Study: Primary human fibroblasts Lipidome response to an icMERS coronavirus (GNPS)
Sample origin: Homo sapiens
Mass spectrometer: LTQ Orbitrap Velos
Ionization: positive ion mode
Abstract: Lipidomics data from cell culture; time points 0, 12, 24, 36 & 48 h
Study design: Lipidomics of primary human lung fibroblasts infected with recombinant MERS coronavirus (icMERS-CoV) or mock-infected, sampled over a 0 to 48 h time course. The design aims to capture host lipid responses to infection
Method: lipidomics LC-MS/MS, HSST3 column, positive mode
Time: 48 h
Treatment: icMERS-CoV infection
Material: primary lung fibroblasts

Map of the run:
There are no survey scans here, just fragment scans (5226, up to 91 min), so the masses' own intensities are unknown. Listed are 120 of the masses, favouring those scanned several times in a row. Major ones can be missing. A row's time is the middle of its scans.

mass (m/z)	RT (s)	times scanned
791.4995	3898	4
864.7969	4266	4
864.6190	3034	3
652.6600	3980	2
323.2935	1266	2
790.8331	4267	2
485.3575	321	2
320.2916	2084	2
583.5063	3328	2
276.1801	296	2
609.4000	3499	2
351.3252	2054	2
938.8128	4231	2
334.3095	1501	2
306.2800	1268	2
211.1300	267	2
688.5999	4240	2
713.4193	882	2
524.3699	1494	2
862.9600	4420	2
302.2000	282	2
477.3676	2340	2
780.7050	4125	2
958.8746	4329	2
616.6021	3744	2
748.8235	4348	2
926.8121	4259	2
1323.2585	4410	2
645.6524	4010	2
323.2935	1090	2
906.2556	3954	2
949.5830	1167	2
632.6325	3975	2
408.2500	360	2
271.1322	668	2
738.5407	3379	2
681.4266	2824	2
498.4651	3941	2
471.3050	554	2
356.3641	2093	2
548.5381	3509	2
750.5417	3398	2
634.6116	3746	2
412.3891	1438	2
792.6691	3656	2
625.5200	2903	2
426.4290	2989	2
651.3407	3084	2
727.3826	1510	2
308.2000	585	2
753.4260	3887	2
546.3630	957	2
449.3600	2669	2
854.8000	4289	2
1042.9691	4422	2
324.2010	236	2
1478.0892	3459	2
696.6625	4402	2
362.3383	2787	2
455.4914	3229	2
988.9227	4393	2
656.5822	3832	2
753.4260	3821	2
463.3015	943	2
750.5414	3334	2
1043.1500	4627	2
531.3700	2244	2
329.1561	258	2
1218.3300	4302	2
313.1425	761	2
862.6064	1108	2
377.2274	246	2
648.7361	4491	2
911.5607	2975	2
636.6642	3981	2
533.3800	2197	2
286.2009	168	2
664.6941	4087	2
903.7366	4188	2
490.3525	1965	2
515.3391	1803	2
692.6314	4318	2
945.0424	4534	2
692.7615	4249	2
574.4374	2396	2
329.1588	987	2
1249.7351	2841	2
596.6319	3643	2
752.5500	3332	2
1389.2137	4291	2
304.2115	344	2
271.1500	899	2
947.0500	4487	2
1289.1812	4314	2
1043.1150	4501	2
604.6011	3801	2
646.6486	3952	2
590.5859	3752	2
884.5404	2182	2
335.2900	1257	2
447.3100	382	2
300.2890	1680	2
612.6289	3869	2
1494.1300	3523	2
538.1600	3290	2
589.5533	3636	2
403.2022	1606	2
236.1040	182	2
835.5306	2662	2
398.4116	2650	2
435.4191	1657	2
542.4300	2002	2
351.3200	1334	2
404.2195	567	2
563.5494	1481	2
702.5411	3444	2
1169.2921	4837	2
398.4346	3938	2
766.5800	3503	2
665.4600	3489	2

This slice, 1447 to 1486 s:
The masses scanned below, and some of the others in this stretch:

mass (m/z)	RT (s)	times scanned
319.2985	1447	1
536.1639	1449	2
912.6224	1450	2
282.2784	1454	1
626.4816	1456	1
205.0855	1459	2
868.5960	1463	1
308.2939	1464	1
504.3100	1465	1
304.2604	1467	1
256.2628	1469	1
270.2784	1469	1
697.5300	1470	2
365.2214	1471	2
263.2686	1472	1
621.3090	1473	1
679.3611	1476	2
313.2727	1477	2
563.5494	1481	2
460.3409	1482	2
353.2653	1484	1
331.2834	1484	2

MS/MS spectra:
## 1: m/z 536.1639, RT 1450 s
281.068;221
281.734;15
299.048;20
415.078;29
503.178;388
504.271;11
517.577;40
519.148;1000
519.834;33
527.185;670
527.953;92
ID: Reads as siloxane background ion. This scan alone may not settle the call.

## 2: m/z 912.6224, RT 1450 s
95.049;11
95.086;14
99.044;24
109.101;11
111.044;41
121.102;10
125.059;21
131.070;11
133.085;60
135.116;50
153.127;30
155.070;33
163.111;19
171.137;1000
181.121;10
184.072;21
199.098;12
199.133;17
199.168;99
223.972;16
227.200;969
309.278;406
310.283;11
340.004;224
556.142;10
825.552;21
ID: Tentative composition C46H90NO16+.
Peaks:
  309.278 C20H37O2+
  227.200 C14H27O2+
  199.168 C12H23O2+
  171.137 C10H19O2+
  135.116 C10H15+
  133.085 C6H13O3+
  111.044 C6H7O2+

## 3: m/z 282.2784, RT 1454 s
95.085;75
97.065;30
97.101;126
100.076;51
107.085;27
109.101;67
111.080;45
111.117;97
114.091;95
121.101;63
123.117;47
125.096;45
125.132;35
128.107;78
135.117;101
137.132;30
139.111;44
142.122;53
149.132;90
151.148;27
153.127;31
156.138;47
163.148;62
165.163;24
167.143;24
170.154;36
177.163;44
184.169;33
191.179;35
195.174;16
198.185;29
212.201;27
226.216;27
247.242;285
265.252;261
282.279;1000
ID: Tentatively the lipid FA 18:1 amide (C18H35NO, [M+H]+).
Peaks:
  282.279 precursor
  265.252 C18H33O+
  247.242 C18H31+
  226.216 C14H28NO+
  212.201 C13H26NO+
  198.185 C12H24NO+
  195.174 C13H23O+
  184.169 C11H22NO+
  170.154 C10H20NO+
  167.143 C11H19O+
  165.163 C12H21+
  156.138 C9H18NO+
  153.127 C10H17O+
  151.148 C11H19+
  149.132 C11H17+
  142.122 C8H16NO+
  139.111 C9H15O+
  137.132 C10H17+
  135.117 C10H15+
  128.107 C7H14NO+
  125.132 C9H17+
  125.096 C8H13O+
  123.117 C9H15+
  121.101 C9H13+
  114.091 C6H12NO+
  111.117 C8H15+
  111.080 C7H11O+
  109.101 C8H13+
  107.085 C8H11+
  100.076 C5H10NO+
  97.101 C7H13+
  97.065 C6H9O+
  95.085 C7H11+

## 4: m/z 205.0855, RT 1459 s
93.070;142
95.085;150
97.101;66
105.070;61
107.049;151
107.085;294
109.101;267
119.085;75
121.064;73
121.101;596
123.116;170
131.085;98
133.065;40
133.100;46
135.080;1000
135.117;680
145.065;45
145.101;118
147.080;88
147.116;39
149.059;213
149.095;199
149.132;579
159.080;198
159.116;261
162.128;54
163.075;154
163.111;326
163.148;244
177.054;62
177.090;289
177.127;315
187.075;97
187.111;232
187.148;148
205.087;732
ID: Ion formula C12H13O3+; adduct and structure open.

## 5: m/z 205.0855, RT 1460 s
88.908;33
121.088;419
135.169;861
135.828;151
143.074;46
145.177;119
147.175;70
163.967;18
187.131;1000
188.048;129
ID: Ion formula C12H13O3+; adduct and structure open. This scan alone may not settle the call. Some main peaks are unassigned, so the spectrum may be mixed.

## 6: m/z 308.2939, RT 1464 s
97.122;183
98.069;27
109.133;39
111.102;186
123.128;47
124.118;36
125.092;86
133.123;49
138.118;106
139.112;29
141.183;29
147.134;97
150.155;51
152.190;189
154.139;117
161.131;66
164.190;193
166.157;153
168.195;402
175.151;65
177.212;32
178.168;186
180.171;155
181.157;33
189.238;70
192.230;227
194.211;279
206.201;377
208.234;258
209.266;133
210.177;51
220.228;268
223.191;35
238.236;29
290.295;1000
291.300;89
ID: Ion formula C20H38NO+; adduct and structure open. This scan alone may not settle the call. Some main peaks are unassigned, so the spectrum may be mixed.

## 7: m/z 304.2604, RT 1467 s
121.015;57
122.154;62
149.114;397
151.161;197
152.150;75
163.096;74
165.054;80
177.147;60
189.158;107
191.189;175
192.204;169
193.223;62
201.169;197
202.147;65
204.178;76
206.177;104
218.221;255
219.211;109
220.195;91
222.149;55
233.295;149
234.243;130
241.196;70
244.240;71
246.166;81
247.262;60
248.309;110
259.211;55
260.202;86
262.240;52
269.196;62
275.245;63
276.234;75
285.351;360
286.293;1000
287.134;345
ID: Ion formula C18H35NNaO+; adduct and structure open. This ion alone may not settle the call. Some main peaks are unassigned, so the spectrum may be mixed.

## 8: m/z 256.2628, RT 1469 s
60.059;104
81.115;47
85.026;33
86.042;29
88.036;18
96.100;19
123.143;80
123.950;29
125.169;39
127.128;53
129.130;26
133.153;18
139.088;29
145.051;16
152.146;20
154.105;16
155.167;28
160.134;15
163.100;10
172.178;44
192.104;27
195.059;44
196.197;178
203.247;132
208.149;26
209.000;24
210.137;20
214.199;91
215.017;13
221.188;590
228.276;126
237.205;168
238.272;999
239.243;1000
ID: Tentative composition C16H34NO+. Some main peaks are unassigned, so the spectrum may be mixed.

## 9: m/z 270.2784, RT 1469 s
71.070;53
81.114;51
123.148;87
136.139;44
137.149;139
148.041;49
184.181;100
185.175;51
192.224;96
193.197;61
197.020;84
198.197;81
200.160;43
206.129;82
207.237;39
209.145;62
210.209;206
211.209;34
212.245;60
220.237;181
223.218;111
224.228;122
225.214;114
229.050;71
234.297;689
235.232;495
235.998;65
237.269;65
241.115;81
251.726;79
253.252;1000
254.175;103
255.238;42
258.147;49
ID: Ion formula C17H36NO+; adduct and structure open.

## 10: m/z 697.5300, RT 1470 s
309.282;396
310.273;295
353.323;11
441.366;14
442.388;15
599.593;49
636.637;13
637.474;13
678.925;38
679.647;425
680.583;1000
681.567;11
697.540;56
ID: Tentative composition C36H74NO11+. The selected precursor is its M+1 isotope peak.

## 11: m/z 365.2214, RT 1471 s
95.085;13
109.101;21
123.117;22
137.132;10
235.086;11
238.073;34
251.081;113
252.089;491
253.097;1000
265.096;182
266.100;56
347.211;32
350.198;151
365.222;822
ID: Likely formula C23H28N2O2 ([M+H]+, ion C23H29N2O2+).
Peaks:
  365.222 precursor
  350.198 C22H26N2O2+•
  265.096 C16H13N2O2+
  253.097 C15H13N2O2+
  252.089 C15H12N2O2+•
  251.081 C15H11N2O2+
Structure candidates for C23H28N2O2 [M+H]+, most likely first:
  1-(methylamino)-4-(octylamino)anthracene-9,10-dione, CCCCCCCCNc1ccc(NC)c2c1C(=O)c1ccccc1C2=O, p=47%
  1-(2-ethylhexylamino)-4-(methylamino)anthracene-9,10-dione, CCCCC(CC)CNc1ccc(NC)c2c1C(=O)c1ccccc1C2=O, p=18%
  not listed, p=35%

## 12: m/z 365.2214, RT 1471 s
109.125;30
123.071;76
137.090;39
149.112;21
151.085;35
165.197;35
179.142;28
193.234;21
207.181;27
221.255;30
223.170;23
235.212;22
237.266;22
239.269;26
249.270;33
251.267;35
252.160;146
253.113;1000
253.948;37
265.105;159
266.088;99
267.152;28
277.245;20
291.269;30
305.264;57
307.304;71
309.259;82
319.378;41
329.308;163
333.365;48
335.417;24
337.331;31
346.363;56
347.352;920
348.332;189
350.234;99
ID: Ion formula C23H29N2O2+; adduct and structure open. This scan alone may not settle the call. Some main peaks are unassigned, so the spectrum may be mixed.

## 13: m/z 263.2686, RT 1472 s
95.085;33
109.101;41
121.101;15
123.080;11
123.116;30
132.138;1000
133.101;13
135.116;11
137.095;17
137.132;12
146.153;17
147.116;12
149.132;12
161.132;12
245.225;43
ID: Tentative composition C14H35N2O2+.
Peaks:
  132.138 C7H18NO+
  109.101 C8H13+

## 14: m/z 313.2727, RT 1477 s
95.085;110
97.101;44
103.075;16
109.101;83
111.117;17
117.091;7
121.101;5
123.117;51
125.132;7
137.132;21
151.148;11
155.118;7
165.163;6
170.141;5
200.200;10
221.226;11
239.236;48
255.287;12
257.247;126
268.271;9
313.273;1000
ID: Probably MG 16:0, C19H38O4, as [M+H-H2O]+.
Peaks:
  313.273 precursor
  257.247 C16H33O2+
  239.236 C16H31O+
  221.226 C16H29+
  165.163 C12H21+
  151.148 C11H19+
  137.132 C10H17+
  125.132 C9H17+
  123.117 C9H15+
  121.101 C9H13+
  117.091 C6H13O2+
  111.117 C8H15+
  109.101 C8H13+
  103.075 C5H11O2+
  97.101 C7H13+
  95.085 C7H11+

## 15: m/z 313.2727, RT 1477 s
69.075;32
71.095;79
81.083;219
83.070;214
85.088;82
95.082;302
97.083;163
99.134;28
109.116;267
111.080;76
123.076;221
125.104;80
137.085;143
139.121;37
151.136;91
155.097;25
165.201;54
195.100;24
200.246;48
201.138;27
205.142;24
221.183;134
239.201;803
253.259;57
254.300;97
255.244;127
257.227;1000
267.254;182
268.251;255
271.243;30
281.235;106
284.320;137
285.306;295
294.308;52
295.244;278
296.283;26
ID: Ion formula C19H37O3+; adduct and structure open. Some main peaks are unassigned, so the spectrum may be mixed.

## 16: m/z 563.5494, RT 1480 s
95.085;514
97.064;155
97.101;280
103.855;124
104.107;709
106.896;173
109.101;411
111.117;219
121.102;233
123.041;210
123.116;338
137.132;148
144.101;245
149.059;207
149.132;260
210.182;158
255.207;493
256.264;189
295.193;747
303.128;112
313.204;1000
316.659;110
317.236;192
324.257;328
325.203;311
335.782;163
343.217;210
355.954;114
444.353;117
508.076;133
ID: Tentative composition C36H71N2O2+. This spectrum alone may not be enough to confirm it.
Peaks:
  256.264 C16H34NO+
  255.207 C14H27N2O2+
  149.132 C11H17+
  149.059 C9H9O2+
  144.101 C7H14NO2+
  137.132 C10H17+
  123.116 C9H15+
  121.102 C9H13+
  111.117 C8H15+
  109.101 C8H13+
  104.107 C5H14NO+
  97.101 C7H13+
  97.064 C6H9O+
  95.085 C7H11+

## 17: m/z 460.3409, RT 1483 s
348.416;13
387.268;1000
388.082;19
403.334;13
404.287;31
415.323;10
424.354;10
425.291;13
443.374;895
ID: Ion formula C28H46NO4+; adduct and structure open. This scan alone may not settle the call. Some main peaks are unassigned, so the spectrum may be mixed.

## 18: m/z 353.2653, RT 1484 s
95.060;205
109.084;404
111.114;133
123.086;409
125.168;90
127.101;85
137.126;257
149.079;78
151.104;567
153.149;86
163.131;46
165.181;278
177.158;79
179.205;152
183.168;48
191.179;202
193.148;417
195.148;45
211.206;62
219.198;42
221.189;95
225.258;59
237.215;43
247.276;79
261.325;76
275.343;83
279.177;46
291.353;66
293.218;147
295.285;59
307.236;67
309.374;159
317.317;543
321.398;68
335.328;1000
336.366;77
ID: Tentative composition C19H38NaO4+. This ion alone may not settle the call. Some main peaks are unassigned, so the spectrum may be mixed.

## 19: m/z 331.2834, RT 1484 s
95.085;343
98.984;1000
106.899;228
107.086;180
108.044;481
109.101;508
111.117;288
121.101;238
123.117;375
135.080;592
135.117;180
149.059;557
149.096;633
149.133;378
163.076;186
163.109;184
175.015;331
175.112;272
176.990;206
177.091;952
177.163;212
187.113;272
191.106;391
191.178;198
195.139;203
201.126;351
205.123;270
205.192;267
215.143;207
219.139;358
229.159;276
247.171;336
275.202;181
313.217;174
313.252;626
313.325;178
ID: Tentative composition C19H39O4+.

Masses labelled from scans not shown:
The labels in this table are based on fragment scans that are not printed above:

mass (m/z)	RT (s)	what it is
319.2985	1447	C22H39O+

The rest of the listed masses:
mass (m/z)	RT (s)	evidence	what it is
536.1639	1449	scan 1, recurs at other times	probably a siloxane background ion (perhaps background, or a peak's tail)
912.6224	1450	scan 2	tentatively C46H90NO16+
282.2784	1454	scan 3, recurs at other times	tentatively FA 18:1 amide, C18H35NO [M+H]+, usually a lab contaminant (perhaps background, or a peak's tail)
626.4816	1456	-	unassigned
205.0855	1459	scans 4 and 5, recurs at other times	probably C12H13O3+ (perhaps background, or a peak's tail)
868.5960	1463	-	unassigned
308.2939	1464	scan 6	probably C20H38NO+ (the spectrum may be mixed)
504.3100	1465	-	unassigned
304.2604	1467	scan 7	probably C18H35NNaO+ (the spectrum may be mixed)
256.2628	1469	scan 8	tentatively C16H34NO+ (the spectrum may be mixed)
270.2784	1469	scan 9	probably C17H36NO+
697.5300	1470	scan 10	perhaps an isotope peak of C36H74NO11+
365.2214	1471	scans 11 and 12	probably C23H28N2O2 [M+H]+
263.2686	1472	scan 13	tentatively C14H35N2O2+
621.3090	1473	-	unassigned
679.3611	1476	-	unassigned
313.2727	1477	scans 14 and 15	likely MG 16:0, C19H38O4 [M+H-H2O]+
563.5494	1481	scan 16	tentatively C36H71N2O2+
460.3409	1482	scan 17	probably C28H46NO4+ (the spectrum may be mixed)
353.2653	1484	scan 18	tentatively C19H38NaO4+ (the spectrum may be mixed)
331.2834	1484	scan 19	tentatively C19H39O4+